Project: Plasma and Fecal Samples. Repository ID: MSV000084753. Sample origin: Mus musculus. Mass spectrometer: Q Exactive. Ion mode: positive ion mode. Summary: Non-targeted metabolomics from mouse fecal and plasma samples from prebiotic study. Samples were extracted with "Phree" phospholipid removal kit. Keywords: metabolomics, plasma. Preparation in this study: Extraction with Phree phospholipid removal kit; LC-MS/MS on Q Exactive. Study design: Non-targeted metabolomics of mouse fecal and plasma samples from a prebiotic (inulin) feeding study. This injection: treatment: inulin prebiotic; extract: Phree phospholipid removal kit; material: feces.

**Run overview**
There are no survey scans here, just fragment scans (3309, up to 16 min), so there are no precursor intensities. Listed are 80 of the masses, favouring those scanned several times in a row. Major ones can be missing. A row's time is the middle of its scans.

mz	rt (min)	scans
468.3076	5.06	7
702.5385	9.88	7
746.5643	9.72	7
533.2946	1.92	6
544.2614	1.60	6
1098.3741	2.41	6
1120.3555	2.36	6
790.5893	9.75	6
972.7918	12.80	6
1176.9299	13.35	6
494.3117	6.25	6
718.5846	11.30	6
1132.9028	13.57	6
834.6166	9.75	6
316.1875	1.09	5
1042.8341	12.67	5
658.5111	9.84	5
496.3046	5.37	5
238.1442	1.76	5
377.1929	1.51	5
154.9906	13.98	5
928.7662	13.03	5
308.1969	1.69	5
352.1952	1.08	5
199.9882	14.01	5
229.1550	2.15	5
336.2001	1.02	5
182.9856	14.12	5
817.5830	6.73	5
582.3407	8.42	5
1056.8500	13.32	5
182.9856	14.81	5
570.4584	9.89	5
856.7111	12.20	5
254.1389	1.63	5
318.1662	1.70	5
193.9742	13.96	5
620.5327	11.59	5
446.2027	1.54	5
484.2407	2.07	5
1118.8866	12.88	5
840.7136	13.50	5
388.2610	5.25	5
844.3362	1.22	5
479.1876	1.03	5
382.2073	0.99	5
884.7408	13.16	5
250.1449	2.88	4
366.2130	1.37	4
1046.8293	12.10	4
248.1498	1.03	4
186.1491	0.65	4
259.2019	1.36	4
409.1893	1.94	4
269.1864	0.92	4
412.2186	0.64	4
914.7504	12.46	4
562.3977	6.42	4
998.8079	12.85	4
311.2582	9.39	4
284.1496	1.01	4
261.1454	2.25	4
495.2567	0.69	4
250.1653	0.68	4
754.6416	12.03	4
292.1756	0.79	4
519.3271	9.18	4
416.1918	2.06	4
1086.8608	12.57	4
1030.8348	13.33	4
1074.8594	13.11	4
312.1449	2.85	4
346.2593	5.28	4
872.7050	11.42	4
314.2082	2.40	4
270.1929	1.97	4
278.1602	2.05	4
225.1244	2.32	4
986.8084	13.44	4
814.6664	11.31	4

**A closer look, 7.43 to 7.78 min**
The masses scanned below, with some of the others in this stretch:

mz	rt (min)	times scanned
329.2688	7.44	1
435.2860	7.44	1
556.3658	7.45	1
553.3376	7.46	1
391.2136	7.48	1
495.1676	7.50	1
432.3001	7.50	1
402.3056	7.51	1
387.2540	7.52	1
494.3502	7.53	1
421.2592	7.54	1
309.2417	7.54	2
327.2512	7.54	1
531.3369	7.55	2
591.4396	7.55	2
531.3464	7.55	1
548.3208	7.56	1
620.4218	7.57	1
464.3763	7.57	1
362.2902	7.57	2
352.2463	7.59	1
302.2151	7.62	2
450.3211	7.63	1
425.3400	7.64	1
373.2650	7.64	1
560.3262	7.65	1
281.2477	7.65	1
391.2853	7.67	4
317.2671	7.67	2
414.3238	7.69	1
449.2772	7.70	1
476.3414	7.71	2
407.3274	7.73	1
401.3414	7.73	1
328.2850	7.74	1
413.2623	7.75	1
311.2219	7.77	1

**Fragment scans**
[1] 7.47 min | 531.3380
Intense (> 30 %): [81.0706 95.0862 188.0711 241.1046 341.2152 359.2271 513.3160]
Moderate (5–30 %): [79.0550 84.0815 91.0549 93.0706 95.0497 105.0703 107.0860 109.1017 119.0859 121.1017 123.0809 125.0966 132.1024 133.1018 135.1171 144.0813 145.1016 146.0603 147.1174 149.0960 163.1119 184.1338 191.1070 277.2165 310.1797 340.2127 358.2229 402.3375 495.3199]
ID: Low-mass fragments fit 147.1174 C11H15+, 145.1016 C11H13+, 144.0813 C10H10N+, 135.1171 C10H15+, 133.1018 C10H13+, 132.1024 C6H14NO2+, 125.0966 C8H13O+, 123.0809 C8H11O+, 121.1017 C9H13+, 119.0859 C9H11+, 109.1017 C8H13+, 107.0860 C8H11+, 105.0703 C8H9+, 95.0862 C7H11+, 95.0497 C6H7O+, 93.0706 C7H9+, 91.0549 C7H7+, 84.0815 C5H10N+, 81.0706 C6H9+, 79.0550 C6H7+.

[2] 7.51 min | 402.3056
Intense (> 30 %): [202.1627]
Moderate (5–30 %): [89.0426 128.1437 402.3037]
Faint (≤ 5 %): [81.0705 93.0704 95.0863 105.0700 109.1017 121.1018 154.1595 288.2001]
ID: Low-mass fragments fit 128.1437 C8H18N+. Tentative formulas, best first: C22H44NO3S+ 0.21.

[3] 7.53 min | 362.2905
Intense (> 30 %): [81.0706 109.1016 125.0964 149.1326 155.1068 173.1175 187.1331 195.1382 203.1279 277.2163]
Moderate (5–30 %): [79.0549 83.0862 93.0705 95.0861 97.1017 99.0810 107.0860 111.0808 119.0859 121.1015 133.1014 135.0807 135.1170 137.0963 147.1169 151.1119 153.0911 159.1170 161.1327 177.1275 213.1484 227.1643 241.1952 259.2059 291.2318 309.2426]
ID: C19H40NO5+; most likely C19H36O5 as [M+NH4]+. No structure assigned. (p = 0.96). Likely class: Fatty Acyls.
Annotated peaks: 79.0549 = C6H7+; 81.0706 = C6H9+; 83.0862 = C6H11+; 93.0705 = C7H9+; 95.0861 = C7H11+; 97.1017 = C7H13+; 99.0810 = C6H11O+; 107.0860 = C8H11+; 109.1016 = C8H13+; 111.0808 = C7H11O+; 119.0859 = C9H11+; 121.1015 = C9H13+; 125.0964 = C8H13O+; 133.1014 = C10H13+; 135.0807 = C9H11O+; 135.1170 = C10H15+; 137.0963 = C9H13O+; 147.1169 = C11H15+; 149.1326 = C11H17+; 151.1119 = C10H15O+; 153.0911 = C9H13O2+; 155.1068 = C9H15O2+; 159.1170 = C12H15+; 161.1327 = C12H17+; 173.1175 = C9H17O3+; 177.1275 = C12H17O+; 187.1331 = C10H19O3+; 195.1382 = C12H19O2+; 203.1279 = C10H19O4+; 259.2059 = C18H27O+; 277.2163 = C18H29O2+; 291.2318 = C19H31O2+; 309.2426 = C19H33O3+ loss of 2 H2O + NH3

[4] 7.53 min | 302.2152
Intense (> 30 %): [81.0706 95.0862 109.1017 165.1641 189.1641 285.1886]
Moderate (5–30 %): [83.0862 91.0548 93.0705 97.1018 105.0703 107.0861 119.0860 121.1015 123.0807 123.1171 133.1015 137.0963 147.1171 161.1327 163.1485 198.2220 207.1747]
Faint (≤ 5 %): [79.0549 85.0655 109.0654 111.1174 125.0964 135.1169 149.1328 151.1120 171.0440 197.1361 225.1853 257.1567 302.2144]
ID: C16H32NO2S+; most likely C16H31NO2S as [M+H]+. No structure assigned. (p = 0.70).
Annotated peaks: 81.0706 = C6H9+; 83.0862 = C6H11+; 91.0548 = C7H7+; 93.0705 = C7H9+; 95.0862 = C7H11+; 97.1018 = C7H13+; 105.0703 = C8H9+; 107.0861 = C8H11+; 109.1017 = C8H13+; 119.0860 = C9H11+; 121.1015 = C9H13+; 123.0807 = C8H11O+; 123.1171 = C9H15+; 133.1015 = C10H13+; 137.0963 = C9H13O+; 147.1171 = C11H15+; 151.1120 = C10H15O+; 161.1327 = C12H17+; 163.1485 = C12H19+; 165.1641 = C12H21+; 189.1641 = C14H21+; 198.2220 = C13H28N+; 207.1747 = C14H23O+; 285.1886 = C16H29O2S+ loss of NH3; 302.2144 = precursor

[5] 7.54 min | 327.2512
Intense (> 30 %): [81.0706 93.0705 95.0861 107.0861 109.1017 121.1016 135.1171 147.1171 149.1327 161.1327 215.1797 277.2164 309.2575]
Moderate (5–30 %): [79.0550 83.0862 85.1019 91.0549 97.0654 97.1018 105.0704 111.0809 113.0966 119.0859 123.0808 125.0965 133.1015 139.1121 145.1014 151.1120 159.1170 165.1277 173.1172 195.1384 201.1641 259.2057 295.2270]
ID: C19H35O4+; most likely C19H34O4 as [M+H]+. No structure assigned. (p = 0.75).
Annotated peaks: 79.0550 = C6H7+; 81.0706 = C6H9+; 83.0862 = C6H11+; 85.1019 = C6H13+; 91.0549 = C7H7+; 93.0705 = C7H9+; 95.0861 = C7H11+; 97.0654 = C6H9O+; 97.1018 = C7H13+; 105.0704 = C8H9+; 107.0861 = C8H11+; 109.1017 = C8H13+; 111.0809 = C7H11O+; 113.0966 = C7H13O+; 119.0859 = C9H11+; 121.1016 = C9H13+; 123.0808 = C8H11O+; 125.0965 = C8H13O+; 133.1015 = C10H13+; 135.1171 = C10H15+; 139.1121 = C9H15O+; 145.1014 = C11H13+; 147.1171 = C11H15+; 149.1327 = C11H17+; 151.1120 = C10H15O+; 159.1170 = C12H15+; 161.1327 = C12H17+; 165.1277 = C11H17O+; 173.1172 = C9H17O3+; 195.1384 = C12H19O2+; 215.1797 = C16H23+; 259.2057 = C18H27O+; 277.2164 = C18H29O2+; 295.2270 = C18H31O3+ loss of CH4O

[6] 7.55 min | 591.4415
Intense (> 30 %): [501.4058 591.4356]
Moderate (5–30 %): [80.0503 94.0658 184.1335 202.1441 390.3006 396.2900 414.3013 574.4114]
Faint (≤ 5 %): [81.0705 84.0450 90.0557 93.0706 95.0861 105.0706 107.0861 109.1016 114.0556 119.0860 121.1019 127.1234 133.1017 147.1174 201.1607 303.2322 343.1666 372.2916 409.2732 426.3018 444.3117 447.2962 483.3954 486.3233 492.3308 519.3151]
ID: Low-mass fragments fit 94.0658 C6H8N+, 80.0503 C5H6N+.

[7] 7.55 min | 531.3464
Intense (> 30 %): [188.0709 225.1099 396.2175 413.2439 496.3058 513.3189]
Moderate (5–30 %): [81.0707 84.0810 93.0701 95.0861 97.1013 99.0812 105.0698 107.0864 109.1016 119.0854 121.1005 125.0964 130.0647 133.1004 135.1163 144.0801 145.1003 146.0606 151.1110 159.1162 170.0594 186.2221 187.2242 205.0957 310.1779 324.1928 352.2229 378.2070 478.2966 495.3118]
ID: Low-mass fragments fit 130.0647 C9H8N+, 125.0964 C8H13O+, 119.0854 C9H11+, 109.1016 C8H13+, 107.0864 C8H11+, 105.0698 C8H9+, 99.0812 C6H11O+, 97.1013 C7H13+, 95.0861 C7H11+, 93.0701 C7H9+, 84.0810 C5H10N+, 81.0707 C6H9+.

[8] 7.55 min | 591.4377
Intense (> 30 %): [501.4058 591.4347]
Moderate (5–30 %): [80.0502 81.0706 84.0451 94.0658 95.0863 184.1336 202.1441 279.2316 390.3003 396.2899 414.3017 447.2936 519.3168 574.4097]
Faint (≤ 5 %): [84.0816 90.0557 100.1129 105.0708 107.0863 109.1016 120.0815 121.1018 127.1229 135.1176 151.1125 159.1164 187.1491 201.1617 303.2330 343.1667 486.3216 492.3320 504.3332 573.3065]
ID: Tentative formulas, best first: C34H59N2O6+ 0.82. Assuming C34H59N2O6+: fragment formulas: 574.4097 C34H56NO6+, 501.4058 C31H53N2O3+, 414.3017 C26H40NO3+, 390.3003 C24H40NO3+, 279.2316 C18H31O2+, 202.1441 C10H20NO3+, 184.1336 C10H18NO2+, 121.1018 C9H13+, 109.1016 C8H13+, 107.0863 C8H11+, 95.0863 C7H11+, 94.0658 C6H8N+, 84.0451 C4H6NO+, 81.0706 C6H9+, 80.0502 C5H6N+.

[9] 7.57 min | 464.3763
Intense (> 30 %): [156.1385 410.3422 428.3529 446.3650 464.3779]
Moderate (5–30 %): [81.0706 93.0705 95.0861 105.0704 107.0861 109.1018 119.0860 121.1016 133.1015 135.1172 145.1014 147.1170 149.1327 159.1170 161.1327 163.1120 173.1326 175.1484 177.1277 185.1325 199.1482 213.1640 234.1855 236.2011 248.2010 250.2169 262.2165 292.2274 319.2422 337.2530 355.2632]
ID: Low-mass fragments fit 173.1326 C13H17+, 163.1120 C11H15O+, 161.1327 C12H17+, 159.1170 C12H15+, 156.1385 C9H18NO+, 149.1327 C11H17+, 147.1170 C11H15+, 145.1014 C11H13+, 135.1172 C10H15+, 133.1015 C10H13+, 121.1016 C9H13+, 119.0860 C9H11+, 109.1018 C8H13+, 107.0861 C8H11+, 105.0704 C8H9+, 95.0861 C7H11+, 93.0705 C7H9+, 81.0706 C6H9+.

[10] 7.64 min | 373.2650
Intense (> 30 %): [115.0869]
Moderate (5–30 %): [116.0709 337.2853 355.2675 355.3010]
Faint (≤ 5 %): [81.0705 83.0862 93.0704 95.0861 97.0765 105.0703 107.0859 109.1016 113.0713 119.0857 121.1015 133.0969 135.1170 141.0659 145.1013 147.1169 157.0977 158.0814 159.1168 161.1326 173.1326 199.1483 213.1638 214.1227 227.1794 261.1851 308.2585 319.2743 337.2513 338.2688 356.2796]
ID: Low-mass fragments fit 116.0709 C5H10NO2+, 115.0869 C5H11N2O+.

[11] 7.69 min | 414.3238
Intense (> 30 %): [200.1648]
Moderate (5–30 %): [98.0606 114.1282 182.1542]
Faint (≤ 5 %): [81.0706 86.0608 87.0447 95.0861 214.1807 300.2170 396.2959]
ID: Low-mass fragments fit 114.1282 C7H16N+, 98.0606 C5H8NO+.

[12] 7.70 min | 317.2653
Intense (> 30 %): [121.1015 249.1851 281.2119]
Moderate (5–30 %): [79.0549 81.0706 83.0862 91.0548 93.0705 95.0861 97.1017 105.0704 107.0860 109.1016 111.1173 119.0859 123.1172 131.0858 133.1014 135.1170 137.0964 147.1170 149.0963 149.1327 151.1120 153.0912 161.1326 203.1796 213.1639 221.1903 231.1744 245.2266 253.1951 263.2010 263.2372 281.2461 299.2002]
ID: Low-mass fragments fit 111.1173 C8H15+, 109.1016 C8H13+, 107.0860 C8H11+, 105.0704 C8H9+, 97.1017 C7H13+, 95.0861 C7H11+, 93.0705 C7H9+, 91.0548 C7H7+, 83.0862 C6H11+, 81.0706 C6H9+, 79.0549 C6H7+.

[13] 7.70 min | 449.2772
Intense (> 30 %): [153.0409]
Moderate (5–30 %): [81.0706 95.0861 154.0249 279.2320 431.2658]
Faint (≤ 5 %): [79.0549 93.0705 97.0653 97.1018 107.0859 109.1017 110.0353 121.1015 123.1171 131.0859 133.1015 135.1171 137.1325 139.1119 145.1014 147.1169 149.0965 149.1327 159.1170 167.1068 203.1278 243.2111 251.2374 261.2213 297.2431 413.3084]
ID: Low-mass fragments fit 95.0861 C7H11+, 81.0706 C6H9+. Tentative formulas, best first: C23H37N4O5+ 0.23.

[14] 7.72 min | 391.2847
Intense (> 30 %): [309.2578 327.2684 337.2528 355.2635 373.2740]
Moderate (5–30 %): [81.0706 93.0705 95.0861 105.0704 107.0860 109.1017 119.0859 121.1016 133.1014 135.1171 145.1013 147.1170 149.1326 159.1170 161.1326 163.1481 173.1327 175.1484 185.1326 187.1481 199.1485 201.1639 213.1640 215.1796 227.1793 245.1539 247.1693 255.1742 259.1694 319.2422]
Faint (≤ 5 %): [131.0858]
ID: Level 2: 12-Ketolithocholic acid | C24H38O4 | [M+H]+ | CC(CCC(=O)O)C1CCC2C3CCC4CC(O)CCC4(C)C3CC(=O)C12C. Compound class: Lipids and lipid-like molecules > Steroids and steroid derivatives.
Annotated peaks: 95.0861 = C7H11+; 105.0704 = C8H9+; 107.0860 = C8H11+; 109.1017 = C8H13+; 119.0859 = C9H11+; 121.1016 = C9H13+; 131.0858 = C10H11+; 133.1014 = C10H13+; 135.1171 = C10H15+; 145.1013 = C11H13+; 147.1170 = C11H15+; 149.1326 = C11H17+; 159.1170 = C12H15+; 161.1326 = C12H17+; 163.1481 = C12H19+; 173.1327 = C13H17+; 175.1484 = C13H19+; 185.1326 = C14H17+; 187.1481 = C14H19+; 199.1485 = C15H19+; 201.1639 = C15H21+; 213.1640 = C16H21+; 215.1796 = C16H23+; 227.1793 = C17H23+; 245.1539 = C16H21O2+; 247.1693 = C16H23O2+; 259.1694 = C17H23O2+; 309.2578 = C23H33+; 319.2422 = C24H31+; 327.2684 = C23H35O+ loss of CH2O2 + H2O; 337.2528 = C24H33O+ loss of 3 H2O; 355.2635 = C24H35O2+ loss of 2 H2O; 373.2740 = C24H37O3+ loss of H2O

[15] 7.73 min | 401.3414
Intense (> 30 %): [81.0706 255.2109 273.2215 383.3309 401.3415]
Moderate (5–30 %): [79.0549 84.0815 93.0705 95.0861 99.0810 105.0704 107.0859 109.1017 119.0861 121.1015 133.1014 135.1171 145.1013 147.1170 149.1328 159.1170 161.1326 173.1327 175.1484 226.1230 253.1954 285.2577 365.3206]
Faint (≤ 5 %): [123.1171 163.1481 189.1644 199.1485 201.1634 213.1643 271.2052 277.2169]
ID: Losses from the precursor: H2O to 383.3309, 2 H2O to 365.3206. Low-mass fragments fit 173.1327 C13H17+, 161.1326 C12H17+, 159.1170 C12H15+, 149.1328 C11H17+, 147.1170 C11H15+, 145.1013 C11H13+, 135.1171 C10H15+, 133.1014 C10H13+, 121.1015 C9H13+, 119.0861 C9H11+, 109.1017 C8H13+, 107.0859 C8H11+, 105.0704 C8H9+, 99.0810 C6H11O+, 95.0861 C7H11+, 93.0705 C7H9+, 84.0815 C5H10N+, 81.0706 C6H9+, 79.0549 C6H7+.

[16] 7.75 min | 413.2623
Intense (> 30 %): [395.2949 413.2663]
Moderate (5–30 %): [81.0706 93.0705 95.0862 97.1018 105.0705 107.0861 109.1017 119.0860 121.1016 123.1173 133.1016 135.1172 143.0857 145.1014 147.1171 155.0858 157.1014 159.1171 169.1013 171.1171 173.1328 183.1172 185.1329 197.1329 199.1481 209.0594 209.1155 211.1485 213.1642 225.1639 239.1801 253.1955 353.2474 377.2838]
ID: Low-mass fragments fit 173.1328 C13H17+, 171.1171 C13H15+, 169.1013 C13H13+, 159.1171 C12H15+, 157.1014 C12H13+, 155.0858 C12H11+, 147.1171 C11H15+, 145.1014 C11H13+, 143.0857 C11H11+, 135.1172 C10H15+, 133.1016 C10H13+, 123.1173 C9H15+, 121.1016 C9H13+, 119.0860 C9H11+, 109.1017 C8H13+, 107.0861 C8H11+, 105.0705 C8H9+, 97.1018 C7H13+, 95.0862 C7H11+, 93.0705 C7H9+, 81.0706 C6H9+.

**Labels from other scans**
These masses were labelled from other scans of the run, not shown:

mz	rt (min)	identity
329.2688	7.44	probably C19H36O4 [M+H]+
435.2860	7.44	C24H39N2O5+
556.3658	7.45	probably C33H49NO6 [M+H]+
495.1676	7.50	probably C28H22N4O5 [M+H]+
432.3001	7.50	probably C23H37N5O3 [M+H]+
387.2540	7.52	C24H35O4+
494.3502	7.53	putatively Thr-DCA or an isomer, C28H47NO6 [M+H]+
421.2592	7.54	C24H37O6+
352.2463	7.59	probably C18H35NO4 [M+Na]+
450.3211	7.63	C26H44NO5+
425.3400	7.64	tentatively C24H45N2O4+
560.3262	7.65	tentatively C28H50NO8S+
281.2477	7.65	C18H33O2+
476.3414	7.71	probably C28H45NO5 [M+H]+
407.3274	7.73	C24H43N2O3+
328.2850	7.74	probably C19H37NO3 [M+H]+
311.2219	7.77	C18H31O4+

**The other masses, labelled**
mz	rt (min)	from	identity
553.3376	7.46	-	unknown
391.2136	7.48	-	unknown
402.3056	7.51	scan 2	unknown
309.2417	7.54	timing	probably [M+H-H2O]+ of the molecule that gives 327.2512 (C19H34O4)
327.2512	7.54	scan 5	probably C19H34O4 [M+H]+
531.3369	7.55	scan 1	unknown
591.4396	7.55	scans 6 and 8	unknown
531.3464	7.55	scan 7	unknown
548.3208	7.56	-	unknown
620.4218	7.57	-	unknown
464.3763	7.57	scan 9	unknown
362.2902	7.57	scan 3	probably C19H36O5 [M+NH4]+
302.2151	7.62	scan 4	probably C16H31NO2S [M+H]+
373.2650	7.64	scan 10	unknown
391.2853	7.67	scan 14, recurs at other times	putatively 12-Ketolithocholic acid, C24H38O4 [M+H]+ (perhaps background, or a peak's tail)
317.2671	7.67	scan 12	unknown
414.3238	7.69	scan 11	unknown
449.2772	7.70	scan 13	unknown
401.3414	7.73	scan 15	unknown
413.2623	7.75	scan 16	unknown

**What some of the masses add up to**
- At 7.54 min, 2 masses probably come from one molecule, C19H34O4: 327.2512 [M+H]+ and 309.2417 [M+H-H2O]+.